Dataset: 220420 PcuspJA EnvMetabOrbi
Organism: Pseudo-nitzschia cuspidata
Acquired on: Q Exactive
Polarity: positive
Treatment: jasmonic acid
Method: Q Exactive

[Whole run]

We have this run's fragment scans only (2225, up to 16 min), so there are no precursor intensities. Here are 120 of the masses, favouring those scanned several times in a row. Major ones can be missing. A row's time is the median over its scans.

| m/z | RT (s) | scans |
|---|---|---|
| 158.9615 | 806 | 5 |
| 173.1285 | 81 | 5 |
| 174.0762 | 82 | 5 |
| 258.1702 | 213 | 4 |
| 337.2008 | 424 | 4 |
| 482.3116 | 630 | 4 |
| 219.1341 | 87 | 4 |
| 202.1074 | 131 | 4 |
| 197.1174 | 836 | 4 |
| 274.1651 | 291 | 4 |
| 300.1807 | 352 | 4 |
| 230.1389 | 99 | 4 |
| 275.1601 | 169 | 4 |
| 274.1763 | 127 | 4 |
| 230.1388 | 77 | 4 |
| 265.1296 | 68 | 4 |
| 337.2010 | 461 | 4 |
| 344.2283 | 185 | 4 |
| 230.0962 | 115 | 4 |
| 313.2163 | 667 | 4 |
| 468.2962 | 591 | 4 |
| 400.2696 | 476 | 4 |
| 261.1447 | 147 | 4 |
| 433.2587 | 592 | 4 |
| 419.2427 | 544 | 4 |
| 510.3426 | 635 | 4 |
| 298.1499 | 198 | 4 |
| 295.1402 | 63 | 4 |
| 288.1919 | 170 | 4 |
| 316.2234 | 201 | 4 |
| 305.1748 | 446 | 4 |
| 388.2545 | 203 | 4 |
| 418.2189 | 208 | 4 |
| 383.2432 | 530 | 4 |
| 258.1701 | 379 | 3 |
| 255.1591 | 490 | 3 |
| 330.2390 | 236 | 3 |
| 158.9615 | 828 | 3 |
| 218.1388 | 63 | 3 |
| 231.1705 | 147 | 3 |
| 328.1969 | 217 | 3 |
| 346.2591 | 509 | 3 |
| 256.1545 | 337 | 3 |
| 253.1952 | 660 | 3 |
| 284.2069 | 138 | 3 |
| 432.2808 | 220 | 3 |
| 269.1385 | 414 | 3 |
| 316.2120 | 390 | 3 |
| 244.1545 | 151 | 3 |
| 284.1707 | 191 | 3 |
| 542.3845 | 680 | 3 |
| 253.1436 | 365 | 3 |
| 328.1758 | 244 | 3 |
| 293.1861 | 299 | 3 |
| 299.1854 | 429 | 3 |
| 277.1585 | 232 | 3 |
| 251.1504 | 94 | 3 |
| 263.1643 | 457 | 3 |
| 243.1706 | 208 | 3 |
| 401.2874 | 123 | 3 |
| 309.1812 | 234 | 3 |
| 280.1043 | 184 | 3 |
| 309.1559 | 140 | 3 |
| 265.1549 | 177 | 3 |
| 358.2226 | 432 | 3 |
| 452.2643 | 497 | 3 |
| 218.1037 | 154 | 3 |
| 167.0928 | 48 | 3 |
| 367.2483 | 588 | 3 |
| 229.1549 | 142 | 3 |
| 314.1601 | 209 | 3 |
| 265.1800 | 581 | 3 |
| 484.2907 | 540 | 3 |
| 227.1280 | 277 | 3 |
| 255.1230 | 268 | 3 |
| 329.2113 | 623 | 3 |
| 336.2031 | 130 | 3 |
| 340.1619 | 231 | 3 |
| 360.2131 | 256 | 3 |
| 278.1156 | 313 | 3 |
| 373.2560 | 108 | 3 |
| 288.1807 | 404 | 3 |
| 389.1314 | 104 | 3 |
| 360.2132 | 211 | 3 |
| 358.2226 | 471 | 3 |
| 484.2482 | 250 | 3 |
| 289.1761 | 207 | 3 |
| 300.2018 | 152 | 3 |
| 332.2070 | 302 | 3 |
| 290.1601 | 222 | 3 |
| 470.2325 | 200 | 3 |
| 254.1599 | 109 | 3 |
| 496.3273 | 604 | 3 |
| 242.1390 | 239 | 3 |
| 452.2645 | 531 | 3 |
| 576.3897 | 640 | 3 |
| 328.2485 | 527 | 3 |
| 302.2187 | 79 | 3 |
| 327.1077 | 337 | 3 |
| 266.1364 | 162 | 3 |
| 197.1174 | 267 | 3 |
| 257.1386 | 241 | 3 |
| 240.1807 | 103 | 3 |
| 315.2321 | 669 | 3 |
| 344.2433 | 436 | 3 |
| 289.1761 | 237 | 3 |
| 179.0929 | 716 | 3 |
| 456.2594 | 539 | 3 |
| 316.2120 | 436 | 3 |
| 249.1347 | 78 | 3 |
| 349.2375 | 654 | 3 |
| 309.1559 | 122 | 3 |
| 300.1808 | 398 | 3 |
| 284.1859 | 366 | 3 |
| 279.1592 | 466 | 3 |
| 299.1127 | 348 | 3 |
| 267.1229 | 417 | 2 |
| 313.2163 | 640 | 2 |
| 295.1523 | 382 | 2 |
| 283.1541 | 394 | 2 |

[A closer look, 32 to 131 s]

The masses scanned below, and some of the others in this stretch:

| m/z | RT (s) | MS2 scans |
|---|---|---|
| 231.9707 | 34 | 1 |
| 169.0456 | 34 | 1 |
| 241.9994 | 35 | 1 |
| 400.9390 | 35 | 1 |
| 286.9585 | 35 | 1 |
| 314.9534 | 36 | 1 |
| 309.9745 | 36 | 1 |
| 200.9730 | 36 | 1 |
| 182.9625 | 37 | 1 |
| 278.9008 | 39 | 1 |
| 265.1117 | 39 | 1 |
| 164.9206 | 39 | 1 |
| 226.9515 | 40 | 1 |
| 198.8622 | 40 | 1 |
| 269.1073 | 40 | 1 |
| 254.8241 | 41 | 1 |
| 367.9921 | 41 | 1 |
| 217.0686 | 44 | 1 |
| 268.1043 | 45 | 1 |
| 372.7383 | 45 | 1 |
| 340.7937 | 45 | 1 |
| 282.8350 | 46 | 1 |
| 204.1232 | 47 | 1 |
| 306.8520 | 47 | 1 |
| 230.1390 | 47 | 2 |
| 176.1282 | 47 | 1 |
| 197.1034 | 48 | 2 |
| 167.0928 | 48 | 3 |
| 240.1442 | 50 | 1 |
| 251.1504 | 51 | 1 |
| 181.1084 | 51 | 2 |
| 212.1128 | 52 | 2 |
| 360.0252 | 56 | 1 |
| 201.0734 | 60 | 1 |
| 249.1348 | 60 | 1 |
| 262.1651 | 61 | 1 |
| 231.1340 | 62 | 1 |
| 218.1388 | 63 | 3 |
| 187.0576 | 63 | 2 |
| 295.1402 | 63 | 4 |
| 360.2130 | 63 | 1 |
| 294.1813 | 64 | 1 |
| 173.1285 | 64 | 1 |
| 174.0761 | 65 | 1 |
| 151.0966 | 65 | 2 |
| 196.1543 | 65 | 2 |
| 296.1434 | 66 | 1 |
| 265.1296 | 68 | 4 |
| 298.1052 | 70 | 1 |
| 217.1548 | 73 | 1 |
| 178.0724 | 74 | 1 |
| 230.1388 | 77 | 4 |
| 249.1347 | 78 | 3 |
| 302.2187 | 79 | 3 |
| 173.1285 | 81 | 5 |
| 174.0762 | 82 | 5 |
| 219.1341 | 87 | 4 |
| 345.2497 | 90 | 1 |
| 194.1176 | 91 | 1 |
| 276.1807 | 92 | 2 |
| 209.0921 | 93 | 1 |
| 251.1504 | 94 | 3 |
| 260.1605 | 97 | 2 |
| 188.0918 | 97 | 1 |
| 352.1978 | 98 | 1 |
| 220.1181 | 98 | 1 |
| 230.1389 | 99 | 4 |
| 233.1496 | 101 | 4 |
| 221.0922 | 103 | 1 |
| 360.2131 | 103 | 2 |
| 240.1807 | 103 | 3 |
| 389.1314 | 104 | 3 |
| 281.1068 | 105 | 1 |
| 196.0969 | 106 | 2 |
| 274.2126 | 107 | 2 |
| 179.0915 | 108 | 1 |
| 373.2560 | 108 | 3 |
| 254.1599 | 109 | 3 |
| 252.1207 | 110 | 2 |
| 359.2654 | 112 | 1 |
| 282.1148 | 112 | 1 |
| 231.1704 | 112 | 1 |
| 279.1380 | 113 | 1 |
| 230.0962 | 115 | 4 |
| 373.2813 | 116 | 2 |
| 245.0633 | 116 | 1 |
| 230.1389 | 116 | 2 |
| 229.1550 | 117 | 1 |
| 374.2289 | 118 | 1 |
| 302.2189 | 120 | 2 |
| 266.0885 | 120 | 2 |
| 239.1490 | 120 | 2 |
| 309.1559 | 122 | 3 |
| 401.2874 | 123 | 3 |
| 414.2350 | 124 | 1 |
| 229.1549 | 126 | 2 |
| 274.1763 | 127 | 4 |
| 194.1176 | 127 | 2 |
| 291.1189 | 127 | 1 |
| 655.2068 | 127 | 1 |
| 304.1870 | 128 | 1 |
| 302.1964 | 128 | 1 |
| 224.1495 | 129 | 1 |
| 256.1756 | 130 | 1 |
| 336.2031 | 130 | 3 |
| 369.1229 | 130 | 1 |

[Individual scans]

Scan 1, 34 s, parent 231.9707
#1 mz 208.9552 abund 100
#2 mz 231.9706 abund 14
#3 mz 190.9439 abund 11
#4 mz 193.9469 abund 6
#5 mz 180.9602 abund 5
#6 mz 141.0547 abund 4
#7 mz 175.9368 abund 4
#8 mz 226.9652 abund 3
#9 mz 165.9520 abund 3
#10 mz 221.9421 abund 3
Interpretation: Reads as inorganic or metal-containing ion.

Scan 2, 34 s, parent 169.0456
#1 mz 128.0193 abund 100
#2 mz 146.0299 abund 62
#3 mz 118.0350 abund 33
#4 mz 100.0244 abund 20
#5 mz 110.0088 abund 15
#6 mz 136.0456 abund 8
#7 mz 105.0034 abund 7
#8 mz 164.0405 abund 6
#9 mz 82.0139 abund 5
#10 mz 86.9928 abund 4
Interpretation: Likely magnesium adduct ion: MgC5H9N2O3+.

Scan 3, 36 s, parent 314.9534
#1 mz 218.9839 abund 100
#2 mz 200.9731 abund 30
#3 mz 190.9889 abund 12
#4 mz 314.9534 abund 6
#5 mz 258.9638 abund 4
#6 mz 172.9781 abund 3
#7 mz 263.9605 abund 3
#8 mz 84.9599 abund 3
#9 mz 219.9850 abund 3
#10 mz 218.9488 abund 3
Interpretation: Reads as inorganic or metal-containing ion.

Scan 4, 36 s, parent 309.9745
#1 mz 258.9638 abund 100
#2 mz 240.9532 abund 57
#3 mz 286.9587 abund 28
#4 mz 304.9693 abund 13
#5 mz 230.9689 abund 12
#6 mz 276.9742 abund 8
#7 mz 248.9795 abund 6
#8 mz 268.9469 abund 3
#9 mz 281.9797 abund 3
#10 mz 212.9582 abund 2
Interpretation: Reads as inorganic or metal-containing ion.

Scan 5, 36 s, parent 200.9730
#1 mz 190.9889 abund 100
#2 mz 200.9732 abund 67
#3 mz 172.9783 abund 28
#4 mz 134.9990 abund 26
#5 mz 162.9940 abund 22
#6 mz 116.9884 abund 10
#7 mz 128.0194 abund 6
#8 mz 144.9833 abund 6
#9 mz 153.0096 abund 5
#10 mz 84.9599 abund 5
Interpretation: Likely calcium adduct ion: CaC8H3NO3+. This scan alone may not settle the call.

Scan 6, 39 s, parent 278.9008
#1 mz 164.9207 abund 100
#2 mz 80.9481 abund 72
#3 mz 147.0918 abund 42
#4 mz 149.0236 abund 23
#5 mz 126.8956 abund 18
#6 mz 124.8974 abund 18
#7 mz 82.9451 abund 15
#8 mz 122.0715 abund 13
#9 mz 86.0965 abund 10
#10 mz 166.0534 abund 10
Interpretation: No annotation.

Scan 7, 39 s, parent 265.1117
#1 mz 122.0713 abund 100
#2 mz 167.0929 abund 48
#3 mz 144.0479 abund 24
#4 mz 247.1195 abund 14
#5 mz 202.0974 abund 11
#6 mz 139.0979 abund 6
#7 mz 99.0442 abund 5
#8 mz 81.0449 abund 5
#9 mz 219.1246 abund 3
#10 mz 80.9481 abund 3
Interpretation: Composition C12H17N4OS+; not identified further. Class: Diazines.
Assigned peaks: 81.0449 C4H5N2+; 122.0713 C6H8N3+; 139.0979 C6H11N4+; 144.0479 C6H10NOS+; 167.0929 C7H11N4O+ loss of C5H6S; 202.0974 C11H12N3O+ loss of CH5NS

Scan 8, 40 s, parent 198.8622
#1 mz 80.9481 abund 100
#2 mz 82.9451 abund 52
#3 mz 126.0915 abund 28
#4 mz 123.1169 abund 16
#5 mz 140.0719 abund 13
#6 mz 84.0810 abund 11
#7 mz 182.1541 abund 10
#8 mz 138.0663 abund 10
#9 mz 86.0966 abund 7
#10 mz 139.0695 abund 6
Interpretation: No confident match or formula.

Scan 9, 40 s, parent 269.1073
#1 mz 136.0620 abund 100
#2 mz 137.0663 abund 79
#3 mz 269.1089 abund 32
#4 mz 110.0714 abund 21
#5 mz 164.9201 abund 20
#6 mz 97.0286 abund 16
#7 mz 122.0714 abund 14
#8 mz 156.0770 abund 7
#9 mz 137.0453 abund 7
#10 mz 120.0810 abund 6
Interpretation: Best ion formula, uncertain: C10H14N5O4+. The selected precursor is its M+1 isotope peak.

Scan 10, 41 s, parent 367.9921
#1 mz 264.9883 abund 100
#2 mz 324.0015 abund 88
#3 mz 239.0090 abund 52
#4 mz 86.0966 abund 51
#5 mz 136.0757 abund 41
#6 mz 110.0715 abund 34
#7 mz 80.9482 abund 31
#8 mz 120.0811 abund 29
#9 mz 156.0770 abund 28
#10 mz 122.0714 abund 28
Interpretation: Losses from the precursor: CO2 to 324.0015. Low-mass fragments fit 156.0770 C6H10N3O2+, 136.0757 C8H10NO+, 122.0714 C6H8N3+, 120.0811 C8H10N+, 110.0715 C5H8N3+, 86.0966 C5H12N+. Possible markers: 136.0757 (tyrosine immonium), 120.0811 (phenylalanine immonium), 110.0715 (histidine immonium).

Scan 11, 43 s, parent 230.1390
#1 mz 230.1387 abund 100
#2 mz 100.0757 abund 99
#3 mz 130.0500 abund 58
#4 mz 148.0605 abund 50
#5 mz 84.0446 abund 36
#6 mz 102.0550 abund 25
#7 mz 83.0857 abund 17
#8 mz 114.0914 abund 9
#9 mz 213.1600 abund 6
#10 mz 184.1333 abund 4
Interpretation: [M+H]+ of C11H19NO4, probably 2-(cyclohexylamino)pentanedioic acid, O=C(O)CCC(NC1CCCCC1)C(=O)O.
Chance of each structure for C11H19NO4 [M+H]+: 2-(cyclohexylamino)pentanedioic acid, O=C(O)CCC(NC1CCCCC1)C(=O)O: 0.71; something else: 0.29
Assigned peaks: 83.0857 C6H11+ (piece *C1CCCCC1); 84.0446 C4H6NO+; 100.0757 C5H10NO+; 102.0550 C4H8NO2+; 114.0914 C6H12NO+; 130.0500 C5H8NO3+; 148.0605 C5H10NO4+ (piece *NC(CCC(=O)O)C(=O)O); 184.1333 C10H18NO2+ loss of CH2O2; 230.1387 C11H20NO4+ precursor

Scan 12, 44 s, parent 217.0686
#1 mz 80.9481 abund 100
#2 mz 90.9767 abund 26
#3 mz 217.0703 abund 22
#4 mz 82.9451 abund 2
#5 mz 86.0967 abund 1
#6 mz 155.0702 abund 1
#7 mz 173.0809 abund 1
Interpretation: Reads as inorganic or metal-containing ion.

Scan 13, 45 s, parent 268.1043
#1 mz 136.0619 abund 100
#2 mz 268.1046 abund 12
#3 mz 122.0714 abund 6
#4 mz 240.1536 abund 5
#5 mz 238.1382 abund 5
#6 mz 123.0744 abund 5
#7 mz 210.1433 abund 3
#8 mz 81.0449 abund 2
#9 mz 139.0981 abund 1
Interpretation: Best ion formula, uncertain: C10H14N5O4+.
Chance of each structure for C10H13N5O4 [M+H]+: 2-(hydroxymethyl)-5-(2-imino-1H-purin-9-yl)oxolane-3,4-diol, N=c1nc2c(c[nH]1)ncn2C1OC(CO)C(O)C1O: 0.13; Adenosine, Nc1ncnc2c1ncn2C1OC(CO)C(O)C1O: 0.06; 2-(6-aminopurin-9-yl)oxane-3,4,5-triol, Nc1ncnc2c1ncn2C1OCC(O)C(O)C1O: 0.05; something else: 0.76
Assigned peaks: 122.0714 C6H8N3+; 136.0619 C5H6N5+; 268.1046 C10H14N5O4+ precursor

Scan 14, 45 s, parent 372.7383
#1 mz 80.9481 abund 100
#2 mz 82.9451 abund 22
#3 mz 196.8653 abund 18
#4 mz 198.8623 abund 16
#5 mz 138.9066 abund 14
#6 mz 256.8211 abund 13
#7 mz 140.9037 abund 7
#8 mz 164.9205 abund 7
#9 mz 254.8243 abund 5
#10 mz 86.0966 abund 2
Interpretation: Reads as inorganic or metal-containing ion.

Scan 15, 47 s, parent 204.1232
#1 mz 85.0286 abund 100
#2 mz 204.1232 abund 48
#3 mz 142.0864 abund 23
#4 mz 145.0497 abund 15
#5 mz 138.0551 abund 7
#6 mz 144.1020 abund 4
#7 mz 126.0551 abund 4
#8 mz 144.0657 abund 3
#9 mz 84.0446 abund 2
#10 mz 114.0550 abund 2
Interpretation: Composition C9H18NO4+; not identified further.
Assigned peaks: 85.0286 C4H5O2+; 138.0551 C7H8NO2+; 142.0864 C7H12NO2+ loss of C2H6O2; 144.1020 C7H14NO2+ loss of C2H4O2; 145.0497 C6H9O4+ loss of C3H9N; 204.1232 C9H18NO4+ precursor

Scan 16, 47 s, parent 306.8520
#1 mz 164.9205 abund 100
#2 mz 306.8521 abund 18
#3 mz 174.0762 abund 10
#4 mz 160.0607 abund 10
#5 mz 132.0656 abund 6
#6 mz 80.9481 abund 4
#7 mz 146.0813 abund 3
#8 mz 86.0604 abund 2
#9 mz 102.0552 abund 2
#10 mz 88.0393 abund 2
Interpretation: Reads as inorganic or metal-containing ion.

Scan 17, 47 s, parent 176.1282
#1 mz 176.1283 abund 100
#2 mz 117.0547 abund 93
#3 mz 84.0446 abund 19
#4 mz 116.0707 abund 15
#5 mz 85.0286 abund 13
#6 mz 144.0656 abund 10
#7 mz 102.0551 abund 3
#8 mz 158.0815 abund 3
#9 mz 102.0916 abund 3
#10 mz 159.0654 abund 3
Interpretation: C8H18NO3+; most likely C8H18NO3 as [M]+. No structure assigned.
Chance of each structure for C8H18NO3 [M]+: [(2R)-2-hydroxy-4-methoxy-4-oxobutyl]-trimethylazanium, COC(=O)CC(O)C[N+](C)(C)C: 0.47; something else: 0.53
Assigned peaks: 84.0446 C4H6NO+; 85.0286 C4H5O2+; 116.0707 C5H10NO2+ loss of C3H8O; 117.0547 C5H9O3+ loss of C3H9N; 176.1283 C8H18NO3+ precursor

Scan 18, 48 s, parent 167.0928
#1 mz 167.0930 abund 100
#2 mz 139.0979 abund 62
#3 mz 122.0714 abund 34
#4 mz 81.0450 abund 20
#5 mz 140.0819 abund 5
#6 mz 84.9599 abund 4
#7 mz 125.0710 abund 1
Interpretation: Composition C7H11N4O+; not identified further.
Assigned peaks: 81.0450 C4H5N2+ loss of C3H6N2O; 122.0714 C6H8N3+ loss of CH3NO; 139.0979 C6H11N4+ loss of CO; 140.0819 C6H10N3O+ loss of HCN; 167.0930 C7H11N4O+ precursor

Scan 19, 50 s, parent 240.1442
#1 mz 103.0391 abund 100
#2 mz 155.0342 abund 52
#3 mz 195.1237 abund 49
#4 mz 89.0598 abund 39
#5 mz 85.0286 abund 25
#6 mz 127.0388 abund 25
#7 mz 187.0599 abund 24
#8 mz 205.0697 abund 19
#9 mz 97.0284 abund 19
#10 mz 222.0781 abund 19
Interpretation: Best ion formula, uncertain: C9H22NO6+. The call may need more than this one scan.
Assigned peaks: 85.0286 C4H5O2+; 89.0598 C4H9O2+; 97.0284 C5H5O2+; 103.0391 C4H7O3+; 127.0388 C6H7O3+; 195.1237 C8H19O5+ loss of CH3NO

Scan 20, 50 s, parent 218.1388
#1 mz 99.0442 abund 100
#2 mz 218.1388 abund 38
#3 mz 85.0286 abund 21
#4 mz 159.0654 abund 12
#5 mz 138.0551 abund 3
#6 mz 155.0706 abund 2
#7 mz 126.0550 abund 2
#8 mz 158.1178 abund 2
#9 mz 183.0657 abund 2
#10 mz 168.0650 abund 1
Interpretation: Composition C10H20NO4+; not identified further.
Assigned peaks: 85.0286 C4H5O2+; 99.0442 C5H7O2+; 159.0654 C7H11O4+ loss of C3H9N; 218.1388 C10H20NO4+ precursor

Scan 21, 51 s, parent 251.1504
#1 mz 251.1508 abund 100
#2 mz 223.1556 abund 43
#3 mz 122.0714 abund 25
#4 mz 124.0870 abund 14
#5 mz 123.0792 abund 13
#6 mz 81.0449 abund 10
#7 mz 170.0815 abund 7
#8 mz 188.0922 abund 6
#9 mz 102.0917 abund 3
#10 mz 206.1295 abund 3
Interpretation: C12H19N4O2+; most likely C12H18N4O2 as [M+H]+. No structure assigned. Class: Diazines.
Chance of each structure for C12H18N4O2 [M+H]+: CC(=CCCO)N(C=O)Cc1cnc(C)nc1N: 0.22; CCC(=O)C(C)N(C=O)Cc1cnc(C)nc1N (in silico): 0.06; something else: 0.72
Assigned peaks: 81.0449 C4H5N2+; 102.0917 C5H12NO+; 122.0714 C6H8N3+; 124.0870 C6H10N3+; 206.1295 C11H16N3O+ loss of CH3NO; 223.1556 C11H19N4O+ loss of CO; 251.1508 C12H19N4O2+ precursor

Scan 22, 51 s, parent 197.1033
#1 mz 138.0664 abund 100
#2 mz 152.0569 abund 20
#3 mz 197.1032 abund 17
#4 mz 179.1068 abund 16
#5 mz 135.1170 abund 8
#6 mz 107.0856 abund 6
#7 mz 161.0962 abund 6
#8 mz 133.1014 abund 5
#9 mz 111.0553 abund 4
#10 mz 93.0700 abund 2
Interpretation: C8H13N4O2+; most likely C8H12N4O2 as [M+H]+. No structure assigned. Class: Carboxylic acids and derivatives.
Assigned peaks: 111.0553 C5H7N2O+ loss of C3H6N2O; 138.0664 C6H8N3O+ loss of C2H5NO; 197.1032 C8H13N4O2+ precursor

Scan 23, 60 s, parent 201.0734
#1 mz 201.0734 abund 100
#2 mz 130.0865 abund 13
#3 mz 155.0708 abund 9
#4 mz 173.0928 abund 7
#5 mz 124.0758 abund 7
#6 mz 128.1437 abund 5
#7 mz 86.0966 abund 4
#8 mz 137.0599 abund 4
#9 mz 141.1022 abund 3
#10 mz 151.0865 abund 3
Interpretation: Low-mass fragments fit 124.0758 C7H10NO+.

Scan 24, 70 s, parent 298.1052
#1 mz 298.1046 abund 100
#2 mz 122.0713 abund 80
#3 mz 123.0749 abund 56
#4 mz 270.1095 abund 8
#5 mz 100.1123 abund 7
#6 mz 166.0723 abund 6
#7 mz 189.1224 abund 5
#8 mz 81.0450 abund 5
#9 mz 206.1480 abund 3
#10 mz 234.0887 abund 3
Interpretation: Losses from the precursor: CO to 270.1095. Low-mass fragments fit 166.0723 C6H8N5O+, 122.0713 C6H8N3+, 100.1123 C6H14N+, 81.0450 C4H5N2+.

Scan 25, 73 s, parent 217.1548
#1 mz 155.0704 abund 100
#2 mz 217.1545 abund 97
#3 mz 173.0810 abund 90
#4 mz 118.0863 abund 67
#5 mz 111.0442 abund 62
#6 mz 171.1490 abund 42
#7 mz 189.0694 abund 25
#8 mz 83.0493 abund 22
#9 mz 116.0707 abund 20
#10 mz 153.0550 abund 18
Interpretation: Best ion formula, uncertain: C10H21N2O3+. The call may need more than this one scan.
Assigned peaks: 83.0493 C5H7O+; 111.0442 C6H7O2+; 116.0707 C5H10NO2+; 118.0863 C5H12NO2+ loss of C5H9NO; 171.1490 C9H19N2O+ loss of CH2O2; 217.1545 C10H21N2O3+ precursor

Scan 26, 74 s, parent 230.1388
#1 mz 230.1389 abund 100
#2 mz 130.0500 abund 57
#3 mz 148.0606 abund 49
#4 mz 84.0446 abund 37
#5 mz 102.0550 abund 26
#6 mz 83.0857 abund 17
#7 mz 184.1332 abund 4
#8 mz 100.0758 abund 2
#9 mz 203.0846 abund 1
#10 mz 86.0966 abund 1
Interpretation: C11H19NO4, [M+H]+, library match (level 2). SMILES O=C(O)CCC(NC1CCCCC1)C(=O)O.
Assigned peaks: 83.0857 C6H11+ (piece *C1CCCCC1); 84.0446 C4H6NO+; 102.0550 C4H8NO2+; 130.0500 C5H8NO3+; 148.0606 C5H10NO4+ (piece *NC(CCC(=O)O)C(=O)O); 184.1332 C10H18NO2+ loss of CH2O2; 230.1389 C11H20NO4+ precursor

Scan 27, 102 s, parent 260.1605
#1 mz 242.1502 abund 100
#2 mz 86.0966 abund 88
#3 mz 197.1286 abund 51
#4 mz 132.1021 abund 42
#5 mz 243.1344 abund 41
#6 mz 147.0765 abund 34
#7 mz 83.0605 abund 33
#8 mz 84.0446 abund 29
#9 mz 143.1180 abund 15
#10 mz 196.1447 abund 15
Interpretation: C11H22N3O4+; most likely C11H21N3O4 as [M+H]+. No structure assigned.
Chance of each structure for C11H21N3O4 [M+H]+: Gln-Ile, CCC(C)C(NC(=O)C(N)CCC(N)=O)C(=O)O: 0.10; Gln-Leu, CC(C)CC(NC(=O)C(N)CCC(N)=O)C(=O)O: 0.06; something else: 0.84
Assigned peaks: 83.0605 C4H7N2+; 84.0446 C4H6NO+; 86.0966 C5H12N+; 132.1021 C6H14NO2+; 143.1180 C7H15N2O+; 147.0765 C5H11N2O3+; 196.1447 C10H18N3O+ loss of CH2O2 + H2O; 197.1286 C10H17N2O2+ loss of CH5NO2; 242.1502 C11H20N3O3+ loss of H2O; 243.1344 C11H19N2O4+ loss of NH3

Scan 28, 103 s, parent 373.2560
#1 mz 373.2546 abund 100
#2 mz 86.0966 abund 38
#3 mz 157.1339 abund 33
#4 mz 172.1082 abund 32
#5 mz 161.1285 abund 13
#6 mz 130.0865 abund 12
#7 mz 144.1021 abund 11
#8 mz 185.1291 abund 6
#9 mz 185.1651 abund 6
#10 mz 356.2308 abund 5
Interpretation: C16H33N6O4+; most likely C16H32N6O4 as [M+H]+. No structure assigned.
Assigned peaks: 86.0966 C5H12N+; 130.0865 C6H12NO2+; 144.1021 C7H14NO2+; 157.1339 C8H17N2O+; 161.1285 C7H17N2O2+; 172.1082 C7H14N3O2+; 185.1291 C9H17N2O2+; 185.1651 C10H21N2O+; 373.2546 C16H33N6O4+ precursor

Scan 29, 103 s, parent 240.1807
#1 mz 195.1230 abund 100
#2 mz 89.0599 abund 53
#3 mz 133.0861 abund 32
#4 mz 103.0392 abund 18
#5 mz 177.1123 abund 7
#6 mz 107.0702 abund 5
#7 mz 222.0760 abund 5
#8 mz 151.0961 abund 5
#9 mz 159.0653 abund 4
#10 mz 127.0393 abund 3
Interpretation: C10H26NO5+; most likely C10H22O5 as [M+NH4]+. No structure assigned. Class: Organooxygen compounds.
Chance of each structure for C10H22O5 [M+NH4]+: 3,6,9,12-Tetraoxatetradecan-1-ol, CCOCCOCCOCCOCCO: 0.43; something else: 0.57
Assigned peaks: 89.0599 C4H9O2+; 103.0392 C4H7O3+; 107.0702 C4H11O3+; 151.0961 C6H15O4+ loss of C4H11NO; 177.1123 C8H17O4+; 195.1230 C8H19O5+ loss of C2H7N

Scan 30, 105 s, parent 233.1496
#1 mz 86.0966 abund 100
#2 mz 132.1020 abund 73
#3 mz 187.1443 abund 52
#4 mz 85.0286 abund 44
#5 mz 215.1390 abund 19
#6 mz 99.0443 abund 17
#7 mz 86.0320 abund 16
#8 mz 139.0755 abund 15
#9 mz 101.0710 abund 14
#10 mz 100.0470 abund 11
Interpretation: C10H21N2O4+; most likely C10H20N2O4 as [M+H]+. No structure assigned. Class: Carboxylic acids and derivatives.
Assigned peaks: 85.0286 C4H5O2+; 86.0966 C5H12N+; 99.0443 C5H7O2+; 101.0710 C4H9N2O+; 132.1020 C6H14NO2+; 139.0755 C8H11O2+; 187.1443 C9H19N2O2+ loss of CH2O2; 215.1390 C10H19N2O3+ loss of H2O

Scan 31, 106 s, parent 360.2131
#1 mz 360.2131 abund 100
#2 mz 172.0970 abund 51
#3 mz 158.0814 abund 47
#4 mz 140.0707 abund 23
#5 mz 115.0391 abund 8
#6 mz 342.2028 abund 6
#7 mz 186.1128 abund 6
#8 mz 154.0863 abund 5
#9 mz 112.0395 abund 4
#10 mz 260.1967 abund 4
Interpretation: Composition C16H30N3O6+; not identified further. Class: Carboxylic acids and derivatives.
Assigned peaks: 112.0395 C5H6NO2+; 115.0391 C5H7O3+; 140.0707 C7H10NO2+; 154.0863 C8H12NO2+; 158.0814 C7H12NO3+; 172.0970 C8H14NO3+; 186.1128 C9H16NO3+; 260.1967 C12H26N3O3+; 342.2028 C16H28N3O5+ loss of H2O; 360.2131 C16H30N3O6+ precursor

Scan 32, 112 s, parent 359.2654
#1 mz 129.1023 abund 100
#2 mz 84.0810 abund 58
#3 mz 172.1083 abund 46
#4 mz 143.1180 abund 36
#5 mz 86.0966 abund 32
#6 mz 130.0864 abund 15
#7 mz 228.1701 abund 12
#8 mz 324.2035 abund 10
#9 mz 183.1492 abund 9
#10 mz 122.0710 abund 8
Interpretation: C17H35N4O4+; most likely C17H34N4O4 as [M+H]+. No structure assigned.
Chance of each structure for C17H34N4O4 [M+H]+: Lys-Val-Leu, CC(C)CC(NC(=O)C(NC(=O)C(N)CCCCN)C(C)C)C(=O)O: 0.13; Lys-Val-Ile, CCC(C)C(NC(=O)C(NC(=O)C(N)CCCCN)C(C)C)C(=O)O: 0.11; Val-Lys-Ile, CCC(C)C(NC(=O)C(CCCCN)NC(=O)C(N)C(C)C)C(=O)O: 0.06; Ile-Lys-Val, CCC(C)C(N)C(=O)NC(CCCCN)C(=O)NC(C(=O)O)C(C)C: 0.04; something else: 0.66
Assigned peaks: 84.0810 C5H10N+; 86.0966 C5H12N+; 122.0710 C6H8N3+; 129.1023 C6H13N2O+; 130.0864 C6H12NO2+; 143.1180 C7H15N2O+; 172.1083 C7H14N3O2+; 183.1492 C10H19N2O+; 228.1701 C11H22N3O2+

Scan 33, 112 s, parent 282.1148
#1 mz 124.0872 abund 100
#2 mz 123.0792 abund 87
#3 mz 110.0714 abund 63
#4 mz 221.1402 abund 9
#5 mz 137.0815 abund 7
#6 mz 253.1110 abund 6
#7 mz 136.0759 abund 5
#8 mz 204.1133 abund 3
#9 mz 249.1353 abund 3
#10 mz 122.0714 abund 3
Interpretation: Low-mass fragments fit 136.0759 C8H10NO+.

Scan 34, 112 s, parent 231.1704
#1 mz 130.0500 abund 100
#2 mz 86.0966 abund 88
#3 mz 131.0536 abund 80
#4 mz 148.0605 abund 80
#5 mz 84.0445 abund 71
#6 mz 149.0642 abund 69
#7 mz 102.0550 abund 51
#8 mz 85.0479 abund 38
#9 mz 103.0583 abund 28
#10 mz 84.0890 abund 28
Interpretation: C11H23N2O3+; most likely C11H22N2O3 as [M+H]+. No structure assigned. Class: Carboxylic acids and derivatives.
Assigned peaks: 84.0445 C4H6NO+; 86.0966 C5H12N+; 102.0550 C4H8NO2+; 130.0500 C5H8NO3+

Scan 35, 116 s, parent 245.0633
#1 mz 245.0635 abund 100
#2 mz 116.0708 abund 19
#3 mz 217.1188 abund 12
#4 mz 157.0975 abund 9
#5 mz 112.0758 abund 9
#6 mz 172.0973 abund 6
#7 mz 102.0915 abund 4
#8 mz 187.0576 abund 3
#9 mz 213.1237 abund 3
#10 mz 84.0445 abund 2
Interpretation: Low-mass fragments fit 84.0445 C4H6NO+.

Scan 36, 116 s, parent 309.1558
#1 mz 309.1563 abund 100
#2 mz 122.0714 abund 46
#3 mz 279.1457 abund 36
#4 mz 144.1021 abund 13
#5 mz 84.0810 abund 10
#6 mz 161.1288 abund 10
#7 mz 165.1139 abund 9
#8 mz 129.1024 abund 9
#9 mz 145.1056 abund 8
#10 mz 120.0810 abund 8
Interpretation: Best ion formula, uncertain: C14H21N4O4+.
Assigned peaks: 84.0810 C5H10N+; 120.0810 C8H10N+; 122.0714 C6H8N3+; 129.1024 C6H13N2O+; 144.1021 C7H14NO2+; 161.1288 C7H17N2O2+; 165.1139 C8H13N4+; 279.1457 C13H19N4O3+ loss of CH2O; 309.1563 C14H21N4O4+ precursor

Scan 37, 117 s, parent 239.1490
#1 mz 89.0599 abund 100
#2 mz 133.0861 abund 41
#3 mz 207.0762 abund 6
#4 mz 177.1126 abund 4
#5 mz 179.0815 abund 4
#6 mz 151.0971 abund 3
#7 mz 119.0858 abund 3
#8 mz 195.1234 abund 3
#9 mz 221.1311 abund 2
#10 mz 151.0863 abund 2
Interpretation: Tentatively pentaethylene glycol, OCCOCCOCCOCCOCCO (C10H22O6, [M+H]+). Class: Organooxygen compounds.
Chance of each structure for C10H22O6 [M+H]+: pentaethylene glycol, OCCOCCOCCOCCOCCO: 0.65; something else: 0.35
Assigned peaks: 89.0599 C4H9O2+

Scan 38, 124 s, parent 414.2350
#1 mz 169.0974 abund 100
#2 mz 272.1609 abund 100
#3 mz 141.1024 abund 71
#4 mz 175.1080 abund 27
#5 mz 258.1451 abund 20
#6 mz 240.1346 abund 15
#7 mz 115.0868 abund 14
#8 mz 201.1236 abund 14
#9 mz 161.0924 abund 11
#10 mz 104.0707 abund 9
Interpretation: Best ion formula, uncertain: C18H32N5O6+.
Assigned peaks: 104.0707 C4H10NO2+; 115.0868 C5H11N2O+; 141.1024 C7H13N2O+; 161.0924 C6H13N2O3+; 169.0974 C8H13N2O2+; 175.1080 C7H15N2O3+; 201.1236 C9H17N2O3+; 240.1346 C11H18N3O3+; 258.1451 C11H20N3O4+; 272.1609 C12H22N3O4+

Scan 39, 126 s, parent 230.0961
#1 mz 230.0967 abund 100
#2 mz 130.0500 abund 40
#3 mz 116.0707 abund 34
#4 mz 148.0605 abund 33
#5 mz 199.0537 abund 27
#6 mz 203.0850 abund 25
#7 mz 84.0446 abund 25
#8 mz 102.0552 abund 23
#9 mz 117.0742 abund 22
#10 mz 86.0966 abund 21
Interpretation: Losses from the precursor: HCN to 203.0850, CH5N to 199.0537. Low-mass fragments fit 116.0707 C5H10NO2+, 102.0552 C4H8NO2+, 86.0966 C5H12N+, 84.0446 C4H6NO+. Possible markers: 86.0966 (leucine or isoleucine immonium), 84.0446 (glutamate or glutamine fragment).

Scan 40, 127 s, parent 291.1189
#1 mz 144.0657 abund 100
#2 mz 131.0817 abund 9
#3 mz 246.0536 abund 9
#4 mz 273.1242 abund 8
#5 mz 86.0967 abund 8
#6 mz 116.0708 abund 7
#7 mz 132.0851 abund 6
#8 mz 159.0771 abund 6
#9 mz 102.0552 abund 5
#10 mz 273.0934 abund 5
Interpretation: Tentative formulas, best first: C11H19N2O7+ 0.69. The first would be C11H18N2O7 as [M+H]+. If C11H19N2O7+: assigned ions: 159.0771 C6H11N2O3+, 144.0657 C6H10NO3+, 116.0708 C5H10NO2+, 102.0552 C4H8NO2+, 86.0967 C5H12N+.

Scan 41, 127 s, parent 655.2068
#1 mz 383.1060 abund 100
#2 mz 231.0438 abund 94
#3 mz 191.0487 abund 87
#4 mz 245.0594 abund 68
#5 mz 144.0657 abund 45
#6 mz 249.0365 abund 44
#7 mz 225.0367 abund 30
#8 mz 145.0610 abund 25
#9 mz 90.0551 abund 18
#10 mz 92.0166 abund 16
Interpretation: Low-mass fragments fit 145.0610 C5H9N2O3+, 144.0657 C6H10NO3+, 90.0551 C3H8NO2+. Tentative formulas, best first: C31H35N4O10S+ 0.30.

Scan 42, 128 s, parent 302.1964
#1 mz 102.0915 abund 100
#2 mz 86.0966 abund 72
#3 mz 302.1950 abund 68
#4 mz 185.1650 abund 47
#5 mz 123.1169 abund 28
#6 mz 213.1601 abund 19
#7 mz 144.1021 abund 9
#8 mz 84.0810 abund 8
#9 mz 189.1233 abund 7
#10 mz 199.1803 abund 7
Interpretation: Best ion formula, uncertain: C15H28NO5+.
Chance of each structure for C15H27NO5 [M+H]+: CC1(C)CC(OC(=O)CCC(=O)O)CC(C)(C)N1CCO: 0.17; CCON1C(C)(C)CC(OC(=O)CCC(=O)O)CC1(C)C: 0.05; something else: 0.78
Assigned peaks: 84.0810 C5H10N+; 86.0966 C5H12N+; 102.0915 C5H12NO+; 123.1169 C9H15+; 144.1021 C7H14NO2+; 302.1950 C15H28NO5+ precursor

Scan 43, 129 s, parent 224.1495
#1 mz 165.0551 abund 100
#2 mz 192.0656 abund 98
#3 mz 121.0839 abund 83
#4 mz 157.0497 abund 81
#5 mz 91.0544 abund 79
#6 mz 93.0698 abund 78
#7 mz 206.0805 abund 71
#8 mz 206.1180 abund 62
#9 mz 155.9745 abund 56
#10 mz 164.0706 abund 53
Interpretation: Best ion formula, uncertain: C9H22NO5+. The call may need more than this one scan.

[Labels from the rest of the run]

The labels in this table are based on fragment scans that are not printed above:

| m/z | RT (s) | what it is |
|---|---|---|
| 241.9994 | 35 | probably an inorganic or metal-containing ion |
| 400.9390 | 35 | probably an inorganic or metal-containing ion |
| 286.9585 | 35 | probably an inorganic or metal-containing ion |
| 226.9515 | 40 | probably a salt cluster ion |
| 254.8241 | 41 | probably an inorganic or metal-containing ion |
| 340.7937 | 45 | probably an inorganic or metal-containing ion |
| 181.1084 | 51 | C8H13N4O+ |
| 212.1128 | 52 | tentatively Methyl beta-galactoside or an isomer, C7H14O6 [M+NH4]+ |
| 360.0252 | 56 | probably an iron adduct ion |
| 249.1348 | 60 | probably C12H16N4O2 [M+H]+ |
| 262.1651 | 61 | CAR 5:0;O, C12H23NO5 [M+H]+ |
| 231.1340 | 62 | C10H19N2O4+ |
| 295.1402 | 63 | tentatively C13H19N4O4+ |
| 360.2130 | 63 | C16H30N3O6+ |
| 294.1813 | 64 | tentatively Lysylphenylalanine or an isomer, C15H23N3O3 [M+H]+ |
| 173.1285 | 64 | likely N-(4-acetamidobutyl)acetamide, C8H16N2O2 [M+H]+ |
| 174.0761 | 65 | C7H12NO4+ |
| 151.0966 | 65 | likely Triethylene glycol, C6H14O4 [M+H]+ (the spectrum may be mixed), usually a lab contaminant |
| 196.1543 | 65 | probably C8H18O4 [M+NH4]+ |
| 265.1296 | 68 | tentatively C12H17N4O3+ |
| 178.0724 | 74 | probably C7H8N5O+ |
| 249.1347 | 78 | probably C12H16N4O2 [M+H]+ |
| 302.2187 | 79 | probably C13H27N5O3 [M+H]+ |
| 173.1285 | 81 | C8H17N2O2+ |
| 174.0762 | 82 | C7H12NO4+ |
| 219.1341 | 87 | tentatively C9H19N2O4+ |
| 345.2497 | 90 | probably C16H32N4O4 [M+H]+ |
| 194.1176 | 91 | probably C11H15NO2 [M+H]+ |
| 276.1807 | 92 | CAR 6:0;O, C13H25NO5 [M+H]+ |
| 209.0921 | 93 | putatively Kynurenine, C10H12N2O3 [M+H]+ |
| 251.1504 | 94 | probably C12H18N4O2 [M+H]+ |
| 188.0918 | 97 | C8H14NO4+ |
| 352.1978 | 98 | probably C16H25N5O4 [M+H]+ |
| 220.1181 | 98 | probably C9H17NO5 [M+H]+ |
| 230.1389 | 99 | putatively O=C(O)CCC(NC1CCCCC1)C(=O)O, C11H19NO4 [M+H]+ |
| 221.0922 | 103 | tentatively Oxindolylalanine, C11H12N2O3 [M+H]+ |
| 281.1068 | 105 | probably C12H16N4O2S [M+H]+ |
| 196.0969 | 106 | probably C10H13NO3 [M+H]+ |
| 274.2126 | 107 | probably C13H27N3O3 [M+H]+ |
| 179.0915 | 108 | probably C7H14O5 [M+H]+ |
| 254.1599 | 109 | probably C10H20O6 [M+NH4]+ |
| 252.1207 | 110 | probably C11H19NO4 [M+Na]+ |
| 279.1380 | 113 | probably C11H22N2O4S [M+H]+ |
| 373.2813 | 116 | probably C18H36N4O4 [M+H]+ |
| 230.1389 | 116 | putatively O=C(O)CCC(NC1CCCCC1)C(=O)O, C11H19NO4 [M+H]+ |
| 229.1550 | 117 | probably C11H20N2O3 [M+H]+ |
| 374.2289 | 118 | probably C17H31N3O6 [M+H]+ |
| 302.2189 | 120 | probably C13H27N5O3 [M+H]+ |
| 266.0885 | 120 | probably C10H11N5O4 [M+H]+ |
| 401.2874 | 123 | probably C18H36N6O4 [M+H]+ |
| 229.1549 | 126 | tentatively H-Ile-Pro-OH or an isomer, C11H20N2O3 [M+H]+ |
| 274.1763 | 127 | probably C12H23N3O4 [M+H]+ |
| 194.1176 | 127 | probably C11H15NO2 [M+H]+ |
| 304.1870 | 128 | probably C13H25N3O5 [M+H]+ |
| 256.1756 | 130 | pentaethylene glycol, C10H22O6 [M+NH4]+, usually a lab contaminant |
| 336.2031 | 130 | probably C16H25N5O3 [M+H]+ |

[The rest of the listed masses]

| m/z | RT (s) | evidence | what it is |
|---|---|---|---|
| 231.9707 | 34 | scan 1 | probably an inorganic or metal-containing ion |
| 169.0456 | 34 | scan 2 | probably a magnesium adduct ion |
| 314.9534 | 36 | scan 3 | probably an inorganic or metal-containing ion |
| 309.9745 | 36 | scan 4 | probably an inorganic or metal-containing ion |
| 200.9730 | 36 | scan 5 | probably a calcium adduct ion |
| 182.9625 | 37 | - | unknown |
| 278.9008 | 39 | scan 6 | unknown |
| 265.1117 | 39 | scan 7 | C12H17N4OS+ |
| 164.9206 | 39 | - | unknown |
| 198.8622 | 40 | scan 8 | unknown |
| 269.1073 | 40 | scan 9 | perhaps an isotope peak of C10H14N5O4+ |
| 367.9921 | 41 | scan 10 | unknown |
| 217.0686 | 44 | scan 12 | probably an inorganic or metal-containing ion |
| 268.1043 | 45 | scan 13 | tentatively C10H14N5O4+ |
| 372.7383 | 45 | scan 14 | probably an inorganic or metal-containing ion |
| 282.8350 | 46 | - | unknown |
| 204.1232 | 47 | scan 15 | C9H18NO4+ |
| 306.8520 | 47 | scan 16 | probably an inorganic or metal-containing ion |
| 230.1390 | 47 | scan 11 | likely 2-(cyclohexylamino)pentanedioic acid, C11H19NO4 [M+H]+ |
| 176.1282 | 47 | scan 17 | probably C8H18NO3 [M]+ |
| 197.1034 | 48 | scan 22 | probably C8H12N4O2 [M+H]+ |
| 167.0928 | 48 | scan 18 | C7H11N4O+ |
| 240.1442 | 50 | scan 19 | tentatively C9H22NO6+ |
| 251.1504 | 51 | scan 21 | probably C12H18N4O2 [M+H]+ |
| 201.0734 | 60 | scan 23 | unknown |
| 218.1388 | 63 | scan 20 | C10H20NO4+ |
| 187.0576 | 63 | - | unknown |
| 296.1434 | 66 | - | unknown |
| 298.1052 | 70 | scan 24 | unknown |
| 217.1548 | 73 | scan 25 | tentatively C10H21N2O3+ |
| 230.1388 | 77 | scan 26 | putatively O=C(O)CCC(NC1CCCCC1)C(=O)O, C11H19NO4 [M+H]+ |
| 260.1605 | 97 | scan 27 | probably C11H21N3O4 [M+H]+ |
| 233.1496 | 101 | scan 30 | probably C10H20N2O4 [M+H]+ |
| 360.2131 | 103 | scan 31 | C16H30N3O6+ |
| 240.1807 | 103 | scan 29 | probably C10H22O5 [M+NH4]+ |
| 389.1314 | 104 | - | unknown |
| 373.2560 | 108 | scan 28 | probably C16H32N6O4 [M+H]+ |
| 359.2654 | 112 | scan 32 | probably C17H34N4O4 [M+H]+ |
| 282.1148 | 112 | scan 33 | unknown |
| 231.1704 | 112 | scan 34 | probably C11H22N2O3 [M+H]+ |
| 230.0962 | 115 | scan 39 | unknown |
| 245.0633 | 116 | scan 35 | unknown |
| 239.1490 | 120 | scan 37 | tentatively pentaethylene glycol, C10H22O6 [M+H]+, usually a lab contaminant |
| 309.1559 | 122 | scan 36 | tentatively C14H21N4O4+ |
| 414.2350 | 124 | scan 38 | tentatively C18H32N5O6+ |
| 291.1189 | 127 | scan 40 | unknown |
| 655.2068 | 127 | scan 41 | unknown |
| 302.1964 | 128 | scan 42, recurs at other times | tentatively C15H28NO5+ (perhaps background, or a peak's tail) |
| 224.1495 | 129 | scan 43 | tentatively C9H22NO5+ |
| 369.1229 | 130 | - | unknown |